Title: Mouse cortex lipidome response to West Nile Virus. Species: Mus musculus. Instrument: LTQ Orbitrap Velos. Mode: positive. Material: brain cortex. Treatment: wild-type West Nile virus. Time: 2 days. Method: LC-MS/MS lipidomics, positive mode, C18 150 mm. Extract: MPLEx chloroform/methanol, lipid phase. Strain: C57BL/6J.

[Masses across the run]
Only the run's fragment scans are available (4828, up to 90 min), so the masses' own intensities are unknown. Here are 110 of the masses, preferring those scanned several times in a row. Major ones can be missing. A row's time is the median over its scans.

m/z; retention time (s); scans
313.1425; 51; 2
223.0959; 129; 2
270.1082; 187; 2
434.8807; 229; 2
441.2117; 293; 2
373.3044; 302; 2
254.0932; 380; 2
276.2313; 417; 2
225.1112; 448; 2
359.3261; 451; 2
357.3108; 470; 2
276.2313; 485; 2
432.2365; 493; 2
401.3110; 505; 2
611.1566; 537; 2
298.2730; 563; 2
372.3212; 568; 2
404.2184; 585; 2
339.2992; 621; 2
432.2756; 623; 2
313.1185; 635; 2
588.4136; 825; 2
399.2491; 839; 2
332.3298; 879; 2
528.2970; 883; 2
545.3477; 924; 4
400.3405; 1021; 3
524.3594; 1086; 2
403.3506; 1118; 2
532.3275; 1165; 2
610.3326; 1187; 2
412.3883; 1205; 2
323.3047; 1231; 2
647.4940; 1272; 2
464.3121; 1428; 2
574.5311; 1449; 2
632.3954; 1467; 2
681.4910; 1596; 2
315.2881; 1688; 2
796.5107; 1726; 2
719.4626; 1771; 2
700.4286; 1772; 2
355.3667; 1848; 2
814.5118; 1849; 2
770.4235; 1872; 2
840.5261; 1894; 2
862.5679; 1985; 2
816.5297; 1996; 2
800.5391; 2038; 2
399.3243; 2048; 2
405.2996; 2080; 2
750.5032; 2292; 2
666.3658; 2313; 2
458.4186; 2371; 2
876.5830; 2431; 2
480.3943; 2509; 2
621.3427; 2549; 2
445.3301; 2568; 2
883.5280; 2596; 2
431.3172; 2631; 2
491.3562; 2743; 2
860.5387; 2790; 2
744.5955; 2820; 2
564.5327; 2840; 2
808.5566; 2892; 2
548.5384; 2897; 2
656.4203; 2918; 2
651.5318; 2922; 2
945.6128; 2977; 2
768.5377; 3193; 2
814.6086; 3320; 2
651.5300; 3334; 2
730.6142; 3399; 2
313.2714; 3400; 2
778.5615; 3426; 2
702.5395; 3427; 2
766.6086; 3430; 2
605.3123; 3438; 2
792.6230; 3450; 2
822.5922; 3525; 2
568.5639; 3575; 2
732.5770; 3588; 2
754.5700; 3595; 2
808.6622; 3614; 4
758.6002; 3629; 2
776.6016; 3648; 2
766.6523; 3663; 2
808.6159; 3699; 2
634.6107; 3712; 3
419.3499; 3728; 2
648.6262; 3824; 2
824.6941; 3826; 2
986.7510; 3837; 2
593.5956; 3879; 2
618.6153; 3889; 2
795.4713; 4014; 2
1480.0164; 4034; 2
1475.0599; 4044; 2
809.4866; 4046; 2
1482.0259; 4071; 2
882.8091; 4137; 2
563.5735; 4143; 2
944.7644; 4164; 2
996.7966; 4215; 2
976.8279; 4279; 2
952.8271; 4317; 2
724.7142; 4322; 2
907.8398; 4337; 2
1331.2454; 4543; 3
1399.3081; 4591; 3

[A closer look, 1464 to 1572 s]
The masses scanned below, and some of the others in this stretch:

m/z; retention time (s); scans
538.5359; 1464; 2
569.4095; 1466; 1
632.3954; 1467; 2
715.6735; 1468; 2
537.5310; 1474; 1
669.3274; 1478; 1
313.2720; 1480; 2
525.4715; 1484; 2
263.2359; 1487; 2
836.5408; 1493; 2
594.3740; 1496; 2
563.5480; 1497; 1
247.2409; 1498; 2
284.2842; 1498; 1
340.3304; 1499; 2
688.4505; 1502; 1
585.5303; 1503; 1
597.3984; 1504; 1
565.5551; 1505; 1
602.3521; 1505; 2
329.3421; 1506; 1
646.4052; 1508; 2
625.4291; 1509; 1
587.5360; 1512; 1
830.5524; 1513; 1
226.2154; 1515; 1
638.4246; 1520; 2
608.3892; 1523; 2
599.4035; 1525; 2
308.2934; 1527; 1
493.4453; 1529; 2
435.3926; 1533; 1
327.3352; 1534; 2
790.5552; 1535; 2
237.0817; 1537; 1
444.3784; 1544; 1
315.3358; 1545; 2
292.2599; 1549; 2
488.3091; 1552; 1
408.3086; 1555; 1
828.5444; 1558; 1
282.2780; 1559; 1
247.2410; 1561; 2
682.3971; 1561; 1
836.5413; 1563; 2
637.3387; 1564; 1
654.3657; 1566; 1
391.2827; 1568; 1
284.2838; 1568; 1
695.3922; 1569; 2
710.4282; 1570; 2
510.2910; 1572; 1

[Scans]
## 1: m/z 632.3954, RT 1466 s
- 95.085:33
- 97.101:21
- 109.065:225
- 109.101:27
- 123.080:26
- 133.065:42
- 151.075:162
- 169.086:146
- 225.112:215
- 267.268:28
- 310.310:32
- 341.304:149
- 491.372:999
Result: Fragments with one fitting formula: 109.065 C7H9O+. Candidate ion formulas, none certain: C36H58NO6S+, score 0.23; C32H58NO11+, score 0.08. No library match.

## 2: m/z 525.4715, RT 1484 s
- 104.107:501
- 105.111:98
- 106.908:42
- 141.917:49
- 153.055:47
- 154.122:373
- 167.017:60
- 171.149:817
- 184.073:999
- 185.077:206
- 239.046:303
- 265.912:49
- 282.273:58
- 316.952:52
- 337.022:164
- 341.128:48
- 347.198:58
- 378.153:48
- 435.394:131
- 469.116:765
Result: Fragments with one fitting formula: 154.122 C9H16NO+, 104.107 C5H14NO+. Often a marker: 104.107 (choline); isomers are possible. Formula: undetermined. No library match.

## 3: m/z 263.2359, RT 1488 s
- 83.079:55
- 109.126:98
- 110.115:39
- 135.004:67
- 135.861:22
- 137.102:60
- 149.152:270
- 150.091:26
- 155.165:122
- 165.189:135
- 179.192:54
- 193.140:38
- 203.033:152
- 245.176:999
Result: The ion is C18H31O+. This scan alone may not settle the call. Much of the strong signal is not assigned to this ion.

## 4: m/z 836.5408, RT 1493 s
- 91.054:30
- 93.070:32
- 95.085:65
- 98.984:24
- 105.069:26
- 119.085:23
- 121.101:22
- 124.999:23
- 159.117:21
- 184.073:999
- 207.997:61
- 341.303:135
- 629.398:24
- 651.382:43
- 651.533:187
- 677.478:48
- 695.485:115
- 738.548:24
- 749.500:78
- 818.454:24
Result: Probably PS 40:6, C46H78NO10P, as [M+H]+.
Assigned peaks: 677.478 = C43H65O6+; 341.303 = C21H41O3+; 184.073 = C5H15NO4P+; 95.085 = C7H11+

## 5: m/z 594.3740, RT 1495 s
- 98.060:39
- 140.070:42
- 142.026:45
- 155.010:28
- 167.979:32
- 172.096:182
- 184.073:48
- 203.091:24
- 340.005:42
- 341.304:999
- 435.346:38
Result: Tentatively the lipid PE 24:1;O (C29H56NO9P, [M+H]+).
Assigned peaks: 341.304 = C21H41O3+; 184.073 = C5H15NO4P+; 172.096 = C8H14NO3+; 142.026 = C2H9NO4P+; 140.070 = C7H10NO2+

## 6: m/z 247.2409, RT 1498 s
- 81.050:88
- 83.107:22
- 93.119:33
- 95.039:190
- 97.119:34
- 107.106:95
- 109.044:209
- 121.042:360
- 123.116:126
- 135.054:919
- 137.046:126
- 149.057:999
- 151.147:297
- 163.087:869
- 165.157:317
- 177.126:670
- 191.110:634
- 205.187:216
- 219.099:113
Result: The ion is C18H31+. This scan alone may not settle the call. Much of the strong signal is not assigned to this ion.

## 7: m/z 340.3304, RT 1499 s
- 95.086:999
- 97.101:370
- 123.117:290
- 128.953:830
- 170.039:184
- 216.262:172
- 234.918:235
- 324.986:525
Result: Fragments with one fitting formula: 123.117 C9H15+, 97.101 C7H13+, 95.086 C7H11+. Formula: undetermined. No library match.

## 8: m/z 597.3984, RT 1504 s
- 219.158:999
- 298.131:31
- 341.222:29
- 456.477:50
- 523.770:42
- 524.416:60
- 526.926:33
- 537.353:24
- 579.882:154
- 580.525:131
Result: [M+NH4]+ of C34H49N3O5, probably Cn1c(=O)n(Cc2cc(C(C)(C)C)c(O)c(C(C)(C)C)c2)c(=O)n(Cc2cc(C(C)(C)C)c(O)c(C(C)(C)C)c2)c1=O. Class: Benzene and substituted derivatives. This ion alone may not settle the call.
Assigned peaks: 219.158 = C11H23O4+

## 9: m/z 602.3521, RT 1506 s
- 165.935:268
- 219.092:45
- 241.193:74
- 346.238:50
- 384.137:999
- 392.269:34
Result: Comes out with scan 8, and together they fit one molecule, C34H49N3O5, as [M+NH4]+ there and [M+Na]+ here. So this ion is probably C34H49N3NaO5+.

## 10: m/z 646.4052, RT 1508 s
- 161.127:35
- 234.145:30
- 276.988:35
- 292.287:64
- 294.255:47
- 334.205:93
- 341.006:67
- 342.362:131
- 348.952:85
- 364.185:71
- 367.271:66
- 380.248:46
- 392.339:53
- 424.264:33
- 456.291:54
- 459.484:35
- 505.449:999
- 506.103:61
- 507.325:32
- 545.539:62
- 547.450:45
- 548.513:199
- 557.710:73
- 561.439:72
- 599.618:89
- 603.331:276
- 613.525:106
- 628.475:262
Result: Tentatively the lipid PE 28:3;O (C33H60NO9P, [M+H]+). This scan alone may not settle the call.
Assigned peaks: 505.449 = C32H59NO3+•

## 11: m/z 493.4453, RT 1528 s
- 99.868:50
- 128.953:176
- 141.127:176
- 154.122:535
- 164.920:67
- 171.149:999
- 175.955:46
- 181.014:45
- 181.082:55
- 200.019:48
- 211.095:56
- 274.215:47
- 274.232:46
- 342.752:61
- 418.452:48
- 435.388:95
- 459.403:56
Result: Fragments with one fitting formula: 141.127 C9H17O+. Candidate ion formulas, none certain: C29H57N4O2+, score 0.09. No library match.

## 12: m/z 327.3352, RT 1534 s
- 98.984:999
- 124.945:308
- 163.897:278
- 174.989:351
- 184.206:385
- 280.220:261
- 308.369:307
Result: The ion is C20H43N2O+. This scan alone may not settle the call.

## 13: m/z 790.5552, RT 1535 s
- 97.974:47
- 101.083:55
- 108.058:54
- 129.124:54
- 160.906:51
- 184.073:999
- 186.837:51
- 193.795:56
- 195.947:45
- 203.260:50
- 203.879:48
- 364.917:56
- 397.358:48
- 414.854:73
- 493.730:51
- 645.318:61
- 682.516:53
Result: Tentatively the lipid PC 34:2;O2 (C42H80NO10P, [M+H]+).
Assigned peaks: 682.516 = C39H73NO6P+ (C3H8O4 lost); 184.073 = C5H15NO4P+

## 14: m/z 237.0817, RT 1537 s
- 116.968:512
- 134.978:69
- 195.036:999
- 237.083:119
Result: Likely inorganic or metal-containing ion.

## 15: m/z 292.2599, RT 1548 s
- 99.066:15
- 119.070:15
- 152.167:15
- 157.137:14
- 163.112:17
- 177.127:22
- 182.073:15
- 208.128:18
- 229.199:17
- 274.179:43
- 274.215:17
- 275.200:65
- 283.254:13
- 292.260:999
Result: Fragments with one fitting formula: 119.070 C5H11O3+. Formula: undetermined. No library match.

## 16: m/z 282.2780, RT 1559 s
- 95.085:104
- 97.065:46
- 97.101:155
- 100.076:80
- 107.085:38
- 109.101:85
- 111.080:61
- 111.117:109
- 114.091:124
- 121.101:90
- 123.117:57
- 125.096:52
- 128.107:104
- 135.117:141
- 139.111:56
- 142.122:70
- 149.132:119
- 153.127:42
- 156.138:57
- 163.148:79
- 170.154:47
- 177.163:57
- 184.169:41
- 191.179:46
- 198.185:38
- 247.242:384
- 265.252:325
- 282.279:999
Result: Tentatively the lipid FA 18:1 amide (C18H35NO, [M+H]+).
Assigned peaks: 282.279 = precursor; 265.252 = C18H33O+ (NH3 lost); 247.242 = C18H31+ (H2O + NH3 lost); 198.185 = C12H24NO+ (C6H12 lost); 184.169 = C11H22NO+ (C7H14 lost); 170.154 = C10H20NO+ (C8H16 lost); 156.138 = C9H18NO+ (C9H18 lost); 153.127 = C10H17O+ (C8H19N lost); 149.132 = C11H17+; 142.122 = C8H16NO+ (C10H20 lost); 139.111 = C9H15O+ (C9H21N lost); 135.117 = C10H15+; 128.107 = C7H14NO+ (C11H22 lost); 125.096 = C8H13O+ (C10H23N lost); 123.117 = C9H15+ (C9H21NO lost); 121.101 = C9H13+; 114.091 = C6H12NO+ (C12H24 lost); 111.117 = C8H15+ (C10H21NO lost); 111.080 = C7H11O+ (C11H25N lost); 109.101 = C8H13+ (C10H23NO lost); 107.085 = C8H11+; 100.076 = C5H10NO+ (C13H26 lost); 97.101 = C7H13+ (C11H23NO lost); 97.065 = C6H9O+ (C12H27N lost); 95.085 = C7H11+ (C11H25NO lost)

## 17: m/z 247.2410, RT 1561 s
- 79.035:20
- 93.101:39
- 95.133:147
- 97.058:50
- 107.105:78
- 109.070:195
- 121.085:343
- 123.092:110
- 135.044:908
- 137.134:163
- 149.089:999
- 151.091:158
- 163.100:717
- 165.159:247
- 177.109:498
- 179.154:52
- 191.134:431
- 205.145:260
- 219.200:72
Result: The ion is C18H31+. This scan alone may not settle the call. Much of the strong signal is not assigned to this ion.

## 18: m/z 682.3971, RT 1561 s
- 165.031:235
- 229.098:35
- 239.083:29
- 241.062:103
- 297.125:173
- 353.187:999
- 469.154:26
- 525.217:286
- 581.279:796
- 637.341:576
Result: Neutral losses: C2H7N to 637.341. Formula: undetermined. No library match.

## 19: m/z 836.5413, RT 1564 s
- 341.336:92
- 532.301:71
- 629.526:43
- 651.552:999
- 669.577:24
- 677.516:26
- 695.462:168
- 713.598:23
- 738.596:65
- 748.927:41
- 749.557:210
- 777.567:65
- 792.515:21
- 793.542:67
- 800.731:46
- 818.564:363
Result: The ion is C46H79NO10P+. Class: Glycerophospholipids. This scan alone may not settle the call.
Assigned peaks: 695.462 = C39H68O8P+ (C7H11NO2 lost); 651.552 = C40H75O6+ (C6H4NO4P lost); 532.301 = C26H47NO8P+

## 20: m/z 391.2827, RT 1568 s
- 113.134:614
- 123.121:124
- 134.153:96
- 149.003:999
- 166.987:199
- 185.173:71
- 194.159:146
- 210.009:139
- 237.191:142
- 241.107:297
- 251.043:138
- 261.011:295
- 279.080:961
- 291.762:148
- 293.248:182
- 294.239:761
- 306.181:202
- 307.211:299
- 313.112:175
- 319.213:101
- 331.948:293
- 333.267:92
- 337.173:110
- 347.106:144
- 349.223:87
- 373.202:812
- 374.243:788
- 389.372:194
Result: Best ion formula, uncertain: C24H39O4+.

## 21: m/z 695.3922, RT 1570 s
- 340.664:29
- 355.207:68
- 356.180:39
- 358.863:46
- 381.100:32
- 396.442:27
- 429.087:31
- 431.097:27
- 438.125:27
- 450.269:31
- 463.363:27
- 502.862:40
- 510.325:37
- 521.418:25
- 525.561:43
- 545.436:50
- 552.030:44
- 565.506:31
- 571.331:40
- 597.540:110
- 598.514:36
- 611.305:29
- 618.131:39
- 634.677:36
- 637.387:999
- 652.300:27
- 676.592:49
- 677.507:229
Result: Candidate ion formulas, none certain: C32H59N2O14+, score 0.10. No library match.

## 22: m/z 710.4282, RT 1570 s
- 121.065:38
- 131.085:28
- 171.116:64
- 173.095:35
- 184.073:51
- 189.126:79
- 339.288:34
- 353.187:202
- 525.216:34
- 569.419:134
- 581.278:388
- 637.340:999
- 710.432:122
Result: Fragments with one fitting formula: 171.116 C13H15+. Candidate ion formulas, none certain: C38H66NO7P2+, score 0.29. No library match.

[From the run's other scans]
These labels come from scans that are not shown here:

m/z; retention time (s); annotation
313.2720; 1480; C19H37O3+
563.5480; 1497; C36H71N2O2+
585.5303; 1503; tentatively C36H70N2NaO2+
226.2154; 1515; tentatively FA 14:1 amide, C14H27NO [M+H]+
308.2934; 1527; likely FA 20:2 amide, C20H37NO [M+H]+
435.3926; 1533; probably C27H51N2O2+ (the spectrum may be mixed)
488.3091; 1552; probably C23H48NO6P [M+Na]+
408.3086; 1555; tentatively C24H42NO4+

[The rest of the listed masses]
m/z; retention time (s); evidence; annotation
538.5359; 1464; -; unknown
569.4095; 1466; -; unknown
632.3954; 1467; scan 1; unknown
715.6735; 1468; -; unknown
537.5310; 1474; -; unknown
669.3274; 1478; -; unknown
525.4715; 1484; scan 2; unknown
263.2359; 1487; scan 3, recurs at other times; probably C18H31O+ (the spectrum may be mixed) (perhaps background, or a peak's tail)
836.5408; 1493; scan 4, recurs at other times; likely PS 40:6, C46H78NO10P [M+H]+ (perhaps background, or a peak's tail)
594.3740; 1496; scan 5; tentatively PE 24:1;O, C29H56NO9P [M+H]+
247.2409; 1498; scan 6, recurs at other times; probably C18H31+ (the spectrum may be mixed) (perhaps background, or a peak's tail)
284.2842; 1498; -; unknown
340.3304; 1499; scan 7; unknown
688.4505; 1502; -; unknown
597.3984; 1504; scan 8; likely Cn1c(=O)n(Cc2cc(C(C)(C)C)c(O)c(C(C)(C)C)c2)c(=O)n(Cc2cc(C(C)(C)C)c(O)c(C(C)(C)C)c2)c1=O, C34H49N3O5 [M+NH4]+, usually a lab contaminant
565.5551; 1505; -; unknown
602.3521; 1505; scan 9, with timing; probably [M+Na]+ of the molecule that gives 597.3984 (C34H49N3O5), usually a lab contaminant
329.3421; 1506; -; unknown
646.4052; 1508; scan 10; tentatively PE 28:3;O, C33H60NO9P [M+H]+
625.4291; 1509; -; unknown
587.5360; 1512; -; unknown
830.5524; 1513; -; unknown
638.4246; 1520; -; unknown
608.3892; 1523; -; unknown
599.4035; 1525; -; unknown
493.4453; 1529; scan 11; unknown
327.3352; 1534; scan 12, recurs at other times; probably C20H43N2O+ (perhaps background, or a peak's tail)
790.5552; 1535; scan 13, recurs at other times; tentatively PC 34:2;O2, C42H80NO10P [M+H]+ (perhaps background, or a peak's tail)
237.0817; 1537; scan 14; probably an inorganic or metal-containing ion
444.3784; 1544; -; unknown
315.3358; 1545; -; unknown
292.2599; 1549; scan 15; unknown
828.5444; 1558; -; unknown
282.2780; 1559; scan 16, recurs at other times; tentatively FA 18:1 amide, C18H35NO [M+H]+, usually a lab contaminant (perhaps background, or a peak's tail)
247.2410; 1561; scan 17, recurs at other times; probably C18H31+ (the spectrum may be mixed) (perhaps background, or a peak's tail)
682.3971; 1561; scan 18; unknown
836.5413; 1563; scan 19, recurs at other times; probably C46H79NO10P+ (perhaps background, or a peak's tail)
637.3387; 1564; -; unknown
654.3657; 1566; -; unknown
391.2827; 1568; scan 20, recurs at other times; tentatively C24H39O4+ (perhaps background, or a peak's tail)
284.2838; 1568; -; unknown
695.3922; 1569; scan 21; unknown
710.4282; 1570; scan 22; unknown
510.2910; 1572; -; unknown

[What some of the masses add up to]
- At 1504 s, 2 masses probably come from one molecule, likely Cn1c(=O)n(Cc2cc(C(C)(C)C)c(O)c(C(C)(C)C)c2)c(=O)n(Cc2cc(C(C)(C)C)c(O)c(C(C)(C)C)c2)c1=O (C34H49N3O5), usually a lab contaminant: 597.3984 [M+NH4]+ and 602.3521 [M+Na]+.